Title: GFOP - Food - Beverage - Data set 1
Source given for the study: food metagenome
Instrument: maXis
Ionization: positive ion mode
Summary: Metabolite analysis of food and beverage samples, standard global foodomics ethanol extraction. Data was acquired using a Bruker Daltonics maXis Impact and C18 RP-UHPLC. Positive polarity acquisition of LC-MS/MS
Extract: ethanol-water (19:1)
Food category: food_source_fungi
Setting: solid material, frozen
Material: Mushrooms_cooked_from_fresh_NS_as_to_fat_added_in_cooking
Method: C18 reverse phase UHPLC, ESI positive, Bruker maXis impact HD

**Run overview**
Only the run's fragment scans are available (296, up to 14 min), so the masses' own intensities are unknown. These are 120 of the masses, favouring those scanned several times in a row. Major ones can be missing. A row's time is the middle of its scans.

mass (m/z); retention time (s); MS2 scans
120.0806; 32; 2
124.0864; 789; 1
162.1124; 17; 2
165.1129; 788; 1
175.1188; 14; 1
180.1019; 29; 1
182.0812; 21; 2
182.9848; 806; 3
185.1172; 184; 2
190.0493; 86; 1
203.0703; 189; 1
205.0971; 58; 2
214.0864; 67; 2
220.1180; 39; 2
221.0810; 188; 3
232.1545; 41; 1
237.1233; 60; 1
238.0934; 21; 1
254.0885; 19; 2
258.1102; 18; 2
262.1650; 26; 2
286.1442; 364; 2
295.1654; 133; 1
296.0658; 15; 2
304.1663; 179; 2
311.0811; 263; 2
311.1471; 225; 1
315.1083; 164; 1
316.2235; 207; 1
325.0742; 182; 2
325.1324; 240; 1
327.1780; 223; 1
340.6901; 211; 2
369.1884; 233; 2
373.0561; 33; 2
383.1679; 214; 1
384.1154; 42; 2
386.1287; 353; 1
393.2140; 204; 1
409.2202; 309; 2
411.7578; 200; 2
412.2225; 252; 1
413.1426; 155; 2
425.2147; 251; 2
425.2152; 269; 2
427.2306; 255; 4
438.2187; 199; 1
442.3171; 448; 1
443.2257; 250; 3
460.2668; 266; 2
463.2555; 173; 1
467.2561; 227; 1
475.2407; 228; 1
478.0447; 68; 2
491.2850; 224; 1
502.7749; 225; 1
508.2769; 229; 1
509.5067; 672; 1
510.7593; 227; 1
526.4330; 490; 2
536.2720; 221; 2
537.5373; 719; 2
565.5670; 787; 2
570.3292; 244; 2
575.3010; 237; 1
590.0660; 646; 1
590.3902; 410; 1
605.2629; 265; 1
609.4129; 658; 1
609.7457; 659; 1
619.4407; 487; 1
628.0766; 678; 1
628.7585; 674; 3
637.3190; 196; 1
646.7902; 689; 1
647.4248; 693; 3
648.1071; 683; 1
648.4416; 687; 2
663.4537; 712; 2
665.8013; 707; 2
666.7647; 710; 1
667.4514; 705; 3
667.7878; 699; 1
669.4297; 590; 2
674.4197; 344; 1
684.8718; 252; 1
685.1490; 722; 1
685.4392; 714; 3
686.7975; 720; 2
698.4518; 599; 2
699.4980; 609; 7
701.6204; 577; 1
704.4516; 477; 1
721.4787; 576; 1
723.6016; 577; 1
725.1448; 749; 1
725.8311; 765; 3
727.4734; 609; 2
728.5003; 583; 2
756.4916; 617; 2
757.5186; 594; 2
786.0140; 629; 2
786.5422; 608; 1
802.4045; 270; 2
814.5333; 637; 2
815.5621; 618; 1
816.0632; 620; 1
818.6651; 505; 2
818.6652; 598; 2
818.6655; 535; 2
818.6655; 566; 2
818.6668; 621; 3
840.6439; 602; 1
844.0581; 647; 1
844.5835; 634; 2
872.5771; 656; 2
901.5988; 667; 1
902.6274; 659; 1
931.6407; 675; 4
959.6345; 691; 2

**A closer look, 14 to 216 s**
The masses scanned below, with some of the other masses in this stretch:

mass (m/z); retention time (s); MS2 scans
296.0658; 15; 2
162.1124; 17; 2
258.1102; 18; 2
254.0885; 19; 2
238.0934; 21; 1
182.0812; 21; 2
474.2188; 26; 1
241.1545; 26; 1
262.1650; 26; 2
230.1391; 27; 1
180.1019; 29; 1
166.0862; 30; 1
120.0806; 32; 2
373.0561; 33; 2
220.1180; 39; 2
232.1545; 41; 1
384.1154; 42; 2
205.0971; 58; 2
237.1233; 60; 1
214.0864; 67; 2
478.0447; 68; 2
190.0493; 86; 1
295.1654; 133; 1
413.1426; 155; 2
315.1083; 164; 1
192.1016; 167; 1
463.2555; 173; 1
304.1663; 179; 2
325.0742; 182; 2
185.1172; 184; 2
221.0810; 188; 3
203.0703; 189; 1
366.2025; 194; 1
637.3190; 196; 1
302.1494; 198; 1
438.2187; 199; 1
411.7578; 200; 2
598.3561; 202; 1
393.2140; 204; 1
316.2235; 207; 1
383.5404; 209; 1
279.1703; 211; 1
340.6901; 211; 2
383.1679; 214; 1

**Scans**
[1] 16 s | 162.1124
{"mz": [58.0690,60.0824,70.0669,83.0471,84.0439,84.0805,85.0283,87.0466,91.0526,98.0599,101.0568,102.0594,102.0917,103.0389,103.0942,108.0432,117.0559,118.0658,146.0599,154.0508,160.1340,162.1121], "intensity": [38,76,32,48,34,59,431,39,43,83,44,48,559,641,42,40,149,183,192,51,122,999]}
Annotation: The ion is C7H16NO3+. A better scan would help confirm this. Estimated probability 0.97.
Fragment ions: 84.0439: C4H6NO+; 84.0805: C5H10N+ (C2H6O3 lost); 85.0283: C4H5O2+; 98.0599: C5H8NO+; 102.0917: C5H12NO+ (C2H4O2 lost); 103.0389: C4H7O3+ (C3H9N lost); 162.1121: C7H16NO3+ (precursor)

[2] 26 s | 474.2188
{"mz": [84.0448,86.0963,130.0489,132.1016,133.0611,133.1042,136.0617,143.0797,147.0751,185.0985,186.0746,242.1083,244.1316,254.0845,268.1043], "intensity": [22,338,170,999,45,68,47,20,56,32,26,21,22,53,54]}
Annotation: Ion formula probably C18H36NO13+. This ion alone may not settle the call. Estimated probability 0.56.
Fragment ions: 86.0963: C5H12N+; 130.0489: C5H8NO3+; 132.1016: C6H14NO2+

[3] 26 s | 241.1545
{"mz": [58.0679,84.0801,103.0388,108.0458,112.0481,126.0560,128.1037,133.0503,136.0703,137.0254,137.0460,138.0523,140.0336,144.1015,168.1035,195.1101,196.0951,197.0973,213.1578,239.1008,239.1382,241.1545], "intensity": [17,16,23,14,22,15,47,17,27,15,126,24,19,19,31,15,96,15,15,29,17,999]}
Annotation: The ion is C12H21N2O3+. A better scan would help confirm this.

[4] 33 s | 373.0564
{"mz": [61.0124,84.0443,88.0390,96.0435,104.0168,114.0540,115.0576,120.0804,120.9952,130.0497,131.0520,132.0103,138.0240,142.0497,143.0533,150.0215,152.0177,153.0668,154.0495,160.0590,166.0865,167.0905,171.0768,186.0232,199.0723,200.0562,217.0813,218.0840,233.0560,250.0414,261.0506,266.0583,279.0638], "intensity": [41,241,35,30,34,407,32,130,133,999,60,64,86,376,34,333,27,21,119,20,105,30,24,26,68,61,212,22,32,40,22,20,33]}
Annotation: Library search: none. No confident formula. Low-mass fragments fit 166.0865 C9H12NO2+, 154.0495 C7H8NO3+, 142.0497 C6H8NO3+, 130.0497 C5H8NO3+, 120.0804 C8H10N+, 84.0443 C4H6NO+.

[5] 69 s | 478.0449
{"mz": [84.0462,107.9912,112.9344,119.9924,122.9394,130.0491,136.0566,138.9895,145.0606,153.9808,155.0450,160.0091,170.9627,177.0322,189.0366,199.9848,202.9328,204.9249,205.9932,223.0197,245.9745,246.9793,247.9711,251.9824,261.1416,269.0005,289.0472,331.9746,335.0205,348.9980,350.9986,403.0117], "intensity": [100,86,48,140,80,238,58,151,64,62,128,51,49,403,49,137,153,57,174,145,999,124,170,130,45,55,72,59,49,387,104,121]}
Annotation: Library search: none. No confident formula. Mass differences fit C2H5NO2 to 403.0117. Low-mass fragments fit 155.0450 C6H7N2O3+, 145.0606 C5H9N2O3+, 130.0491 C5H8NO3+.

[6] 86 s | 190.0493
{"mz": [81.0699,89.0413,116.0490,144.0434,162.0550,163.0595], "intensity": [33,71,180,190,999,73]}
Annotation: [M+H]+ of C10H7NO3, probably Kynurenic acid, O=C(O)c1cc(=O)c2ccccc2[nH]1. Estimated probability 0.79. Class: Quinolines and derivatives.
Ranked candidates for C10H7NO3 [M+H]+: Kynurenic acid, O=C(O)c1cc(=O)c2ccccc2[nH]1, p=79%; 8-hydroxy-2-quinolinecarboxylic acid, O=C(O)c1ccc2cccc(O)c2n1, p=5%; none of these, p=16%
Fragment ions: 116.0490: C8H6N+ (C2H2O3 lost); 144.0434: C9H6NO+ (CH2O2 lost); 162.0550: C9H8NO2+ (CO lost)

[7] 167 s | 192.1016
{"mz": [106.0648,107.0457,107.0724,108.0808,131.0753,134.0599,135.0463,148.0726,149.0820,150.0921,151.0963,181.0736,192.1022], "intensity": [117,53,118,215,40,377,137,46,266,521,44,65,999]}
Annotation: The ion is C11H14NO2+. Estimated probability 0.98. Class: Pyridines and derivatives. A better scan would help confirm this.
Fragment ions: 106.0648: C7H8N+ (C4H6O2 lost); 107.0724: C7H9N+•; 108.0808: C7H10N+ (C4H4O2 lost); 134.0599: C8H8NO+ (C3H6O lost); 150.0921: C9H12NO+ (C2H2O lost); 192.1022: C11H14NO2+ (precursor)

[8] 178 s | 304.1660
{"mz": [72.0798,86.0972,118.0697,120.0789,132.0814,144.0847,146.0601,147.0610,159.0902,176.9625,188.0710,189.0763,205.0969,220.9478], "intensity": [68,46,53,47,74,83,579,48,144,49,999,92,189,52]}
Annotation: [M+H]+ of C16H21N3O3; a weak lead is tryptophylvaline, CC(C)C(NC(=O)C(N)Cc1c[nH]c2ccccc12)C(=O)O or something close to it. Estimated probability 0.67. Class: Carboxylic acids and derivatives. A better scan would help confirm this.
Fragment ions: 72.0798: C4H10N+; 86.0972: C5H12N+; 132.0814: C9H10N+; 146.0601: C9H8NO+; 188.0710: C11H10NO2+; 205.0969: C11H13N2O2+ (C5H9NO lost)

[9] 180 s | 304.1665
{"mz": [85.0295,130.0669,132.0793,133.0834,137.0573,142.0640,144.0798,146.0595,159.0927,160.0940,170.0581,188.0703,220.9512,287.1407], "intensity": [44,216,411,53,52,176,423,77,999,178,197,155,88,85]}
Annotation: The ion is C16H22N3O3+. A better scan would help confirm this.

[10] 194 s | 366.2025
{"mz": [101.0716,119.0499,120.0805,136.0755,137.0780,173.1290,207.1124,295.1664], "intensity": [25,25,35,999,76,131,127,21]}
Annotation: C18H28N3O5+; most likely C18H27N3O5 as [M+H]+. No structure assigned. Estimated probability 0.98.
Ranked candidates for C18H27N3O5 [M+H]+: Ala-Tyr-Leu, CC(C)CC(NC(=O)C(Cc1ccc(O)cc1)NC(=O)C(C)N)C(=O)O, p=5%; Ala-Tyr-Ile, CCC(C)C(NC(=O)C(Cc1ccc(O)cc1)NC(=O)C(C)N)C(=O)O, p=4%; Tyr-Ala-Leu, CC(C)CC(NC(=O)C(C)NC(=O)C(N)Cc1ccc(O)cc1)C(=O)O, p=4%; none of these, p=87%
Fragment ions: 136.0755: C8H10NO+; 173.1290: C8H17N2O2+; 207.1124: C11H15N2O2+

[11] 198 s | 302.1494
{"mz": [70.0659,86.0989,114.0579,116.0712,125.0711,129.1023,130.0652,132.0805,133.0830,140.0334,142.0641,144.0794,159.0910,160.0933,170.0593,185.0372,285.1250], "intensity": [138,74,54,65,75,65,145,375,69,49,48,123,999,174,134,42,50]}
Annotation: Likely trp-pro, NC(Cc1c[nH]c2ccccc12)C(=O)N1CCCC1C(=O)O or a close isomer (C16H19N3O3, [M+H]+). Estimated probability 0.84.
Fragment ions: 70.0659: C4H8N+; 116.0712: C5H10NO2+; 125.0711: C6H9N2O+; 129.1023: C6H13N2O+; 130.0652: C9H8N+; 132.0805: C9H10N+; 140.0334: C6H6NO3+; 142.0641: C10H8N+; 159.0910: C10H11N2+; 170.0593: C11H8NO+

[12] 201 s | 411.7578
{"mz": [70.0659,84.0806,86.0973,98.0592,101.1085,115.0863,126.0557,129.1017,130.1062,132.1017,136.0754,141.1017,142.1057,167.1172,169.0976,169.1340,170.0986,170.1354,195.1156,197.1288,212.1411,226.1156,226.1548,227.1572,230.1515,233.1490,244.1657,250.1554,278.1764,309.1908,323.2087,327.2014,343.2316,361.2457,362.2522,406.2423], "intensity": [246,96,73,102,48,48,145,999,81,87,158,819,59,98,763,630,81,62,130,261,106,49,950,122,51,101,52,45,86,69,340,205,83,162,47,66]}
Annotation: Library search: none. No confident formula. Low-mass fragments fit 169.1340 C9H17N2O+, 169.0976 C8H13N2O2+, 141.1017 C7H13N2O+, 136.0754 C8H10NO+, 132.1017 C6H14NO2+, 129.1017 C6H13N2O+, 84.0806 C5H10N+.

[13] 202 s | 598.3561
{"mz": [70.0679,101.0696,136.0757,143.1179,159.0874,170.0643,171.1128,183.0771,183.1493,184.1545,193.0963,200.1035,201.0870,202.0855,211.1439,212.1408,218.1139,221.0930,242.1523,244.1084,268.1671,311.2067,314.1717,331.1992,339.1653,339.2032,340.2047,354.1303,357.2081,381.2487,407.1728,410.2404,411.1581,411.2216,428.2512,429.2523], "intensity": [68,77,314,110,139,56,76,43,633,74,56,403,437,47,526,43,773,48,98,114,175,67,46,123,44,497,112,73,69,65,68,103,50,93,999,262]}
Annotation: C27H48N7O8+; most likely C27H47N7O8 as [M+H]+. No structure assigned. Estimated probability 0.76. Class: Polypeptides.
Ranked candidates for C27H47N7O8 [M+H]+: CCC(C)C(NC(=O)C1CCCN1C(=O)C(NC(=O)C(C)N)C(C)C)C(=O)NC(C)C(=O)NC(CCC(N)=O)C(=O)O, p=21%; CC(C)CC(N)C(=O)NCC(=O)N1CCCC1C(=O)NC(CC(C)C)C(=O)NC(CCC(N)=O)C(=O)NC(C)C(=O)O (in silico), p=11%; none of these, p=68%
Fragment ions: 136.0757: C8H10NO+; 143.1179: C7H15N2O+; 159.0874: C5H11N4O2+; 171.1128: C8H15N2O2+; 183.0771: C8H11N2O3+; 183.1493: C10H19N2O+; 193.0963: C10H13N2O2+; 200.1035: C8H14N3O3+; 201.0870: C8H13N2O4+; 202.0855: C12H12NO2+; 211.1439: C11H19N2O2+; 244.1084: C13H14N3O2+; 339.1653: C15H23N4O5+; 339.2032: C16H27N4O4+; 357.2081: C11H29N6O7+; 410.2404: C19H32N5O5+

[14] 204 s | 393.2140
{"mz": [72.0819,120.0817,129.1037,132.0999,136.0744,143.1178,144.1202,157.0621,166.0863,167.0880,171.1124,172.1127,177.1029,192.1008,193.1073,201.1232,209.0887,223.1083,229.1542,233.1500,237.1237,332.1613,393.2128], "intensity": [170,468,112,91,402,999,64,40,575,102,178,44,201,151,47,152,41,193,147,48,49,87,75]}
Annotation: C19H29N4O5+; most likely C19H28N4O5 as [M+H]+. No structure assigned. Estimated probability 0.89. Class: Polypeptides.
Fragment ions: 136.0744: C6H8N4+•; 143.1178: C7H15N2O+; 166.0863: C9H12NO2+; 171.1124: C8H15N2O2+; 172.1127: C12H14N+; 177.1029: C10H13N2O+; 201.1232: C9H17N2O3+; 209.0887: C5H13N4O5+; 223.1083: C11H15N2O3+; 229.1542: C11H21N2O3+; 233.1500: C10H21N2O4+; 237.1237: C12H17N2O3+; 393.2128: C19H29N4O5+ (precursor)

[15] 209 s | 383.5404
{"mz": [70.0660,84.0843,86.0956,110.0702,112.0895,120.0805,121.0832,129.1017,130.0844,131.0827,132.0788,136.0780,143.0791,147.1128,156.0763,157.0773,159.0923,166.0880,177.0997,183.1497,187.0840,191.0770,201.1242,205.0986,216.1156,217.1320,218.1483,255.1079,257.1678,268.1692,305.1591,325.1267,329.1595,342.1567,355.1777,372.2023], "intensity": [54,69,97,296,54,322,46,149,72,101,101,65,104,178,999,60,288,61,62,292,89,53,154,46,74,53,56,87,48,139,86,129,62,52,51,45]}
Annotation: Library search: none. No confident formula. Low-mass fragments fit 156.0763 C6H10N3O2+, 147.1128 C6H15N2O2+, 120.0805 C8H10N+.

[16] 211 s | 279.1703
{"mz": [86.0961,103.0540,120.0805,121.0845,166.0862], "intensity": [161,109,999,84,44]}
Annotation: [M+H]+ of C15H22N2O3; a weak lead is H-Phe-Leu-OH, CC(C)CC(NC(=O)C(N)Cc1ccccc1)C(=O)O or something close to it. Estimated probability 0.55. Class: Carboxylic acids and derivatives.
Fragment ions: 86.0961: C5H12N+; 103.0540: C8H7+; 120.0805: C8H10N+; 166.0862: C9H12NO2+

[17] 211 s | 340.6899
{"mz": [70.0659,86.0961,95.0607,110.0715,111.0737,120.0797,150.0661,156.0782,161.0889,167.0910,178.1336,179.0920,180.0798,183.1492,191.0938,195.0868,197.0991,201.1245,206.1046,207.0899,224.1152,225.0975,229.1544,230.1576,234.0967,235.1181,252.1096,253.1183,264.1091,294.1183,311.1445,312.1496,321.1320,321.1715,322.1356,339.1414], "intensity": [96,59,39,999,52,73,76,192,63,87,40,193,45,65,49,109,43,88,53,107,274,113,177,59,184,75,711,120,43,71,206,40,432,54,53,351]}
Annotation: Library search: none. No confident formula. Low-mass fragments fit 110.0715 C5H8N3+, 86.0961 C5H12N+.

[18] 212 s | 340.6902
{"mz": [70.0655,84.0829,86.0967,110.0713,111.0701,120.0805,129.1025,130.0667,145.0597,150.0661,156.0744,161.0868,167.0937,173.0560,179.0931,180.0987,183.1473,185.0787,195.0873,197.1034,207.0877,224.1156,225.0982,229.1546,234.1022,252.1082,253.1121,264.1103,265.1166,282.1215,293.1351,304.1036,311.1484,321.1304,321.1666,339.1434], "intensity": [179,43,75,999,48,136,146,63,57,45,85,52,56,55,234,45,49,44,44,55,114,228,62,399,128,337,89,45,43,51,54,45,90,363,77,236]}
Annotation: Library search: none. No confident formula. Low-mass fragments fit 129.1025 C6H13N2O+, 120.0805 C8H10N+, 110.0713 C5H8N3+, 86.0967 C5H12N+, 70.0655 C4H8N+.

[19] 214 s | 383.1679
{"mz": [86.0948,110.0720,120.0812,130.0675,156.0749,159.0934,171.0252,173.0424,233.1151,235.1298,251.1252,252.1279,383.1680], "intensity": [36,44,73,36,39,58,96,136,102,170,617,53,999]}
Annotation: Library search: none. No confident formula. Mass differences fit C5H8O4 to 251.1252. Low-mass fragments fit 120.0812 C8H10N+.

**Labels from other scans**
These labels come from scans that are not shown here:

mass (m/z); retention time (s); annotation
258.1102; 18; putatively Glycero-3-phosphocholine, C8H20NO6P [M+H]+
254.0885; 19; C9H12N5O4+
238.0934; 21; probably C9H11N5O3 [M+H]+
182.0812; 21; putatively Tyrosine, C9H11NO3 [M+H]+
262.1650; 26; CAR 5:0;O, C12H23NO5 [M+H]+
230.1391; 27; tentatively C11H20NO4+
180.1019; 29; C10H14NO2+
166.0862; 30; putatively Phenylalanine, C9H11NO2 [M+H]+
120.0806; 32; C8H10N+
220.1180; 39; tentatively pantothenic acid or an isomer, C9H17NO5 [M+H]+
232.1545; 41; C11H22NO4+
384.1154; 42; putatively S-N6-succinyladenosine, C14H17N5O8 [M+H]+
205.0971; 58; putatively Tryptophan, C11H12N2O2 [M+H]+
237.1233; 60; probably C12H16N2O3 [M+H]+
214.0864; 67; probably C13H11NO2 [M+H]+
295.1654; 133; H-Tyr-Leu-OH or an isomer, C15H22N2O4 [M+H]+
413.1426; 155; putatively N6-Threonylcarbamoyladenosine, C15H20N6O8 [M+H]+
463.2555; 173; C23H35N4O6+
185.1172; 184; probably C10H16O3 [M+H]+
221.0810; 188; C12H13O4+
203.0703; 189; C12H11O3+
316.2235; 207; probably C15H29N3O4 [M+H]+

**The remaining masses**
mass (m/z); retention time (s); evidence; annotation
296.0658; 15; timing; probably [M+K]+ of the molecule that gives 258.1102 (putatively Glycero-3-phosphocholine)
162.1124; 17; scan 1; probably C7H16NO3+
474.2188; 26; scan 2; tentatively C18H36NO13+
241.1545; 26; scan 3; probably C12H21N2O3+
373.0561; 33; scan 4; no label
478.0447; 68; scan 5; no label
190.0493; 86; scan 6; likely Kynurenic acid, C10H7NO3 [M+H]+
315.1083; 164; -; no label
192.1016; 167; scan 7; probably C11H14NO2+
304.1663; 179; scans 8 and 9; tentatively tryptophylvaline or an isomer, C16H21N3O3 [M+H]+
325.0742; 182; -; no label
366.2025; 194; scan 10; probably C18H27N3O5 [M+H]+
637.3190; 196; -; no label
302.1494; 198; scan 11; likely trp-pro or an isomer, C16H19N3O3 [M+H]+
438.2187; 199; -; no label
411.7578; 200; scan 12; no label
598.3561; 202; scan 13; probably C27H47N7O8 [M+H]+
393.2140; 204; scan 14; probably C19H28N4O5 [M+H]+
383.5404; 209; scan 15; no label
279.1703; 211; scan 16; tentatively H-Phe-Leu-OH or an isomer, C15H22N2O3 [M+H]+
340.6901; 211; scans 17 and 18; no label
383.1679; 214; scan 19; no label

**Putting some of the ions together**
- At 18 s, 2 masses probably come from one molecule, putatively Glycero-3-phosphocholine (C8H20NO6P): 258.1102 [M+H]+ and 296.0658 [M+K]+.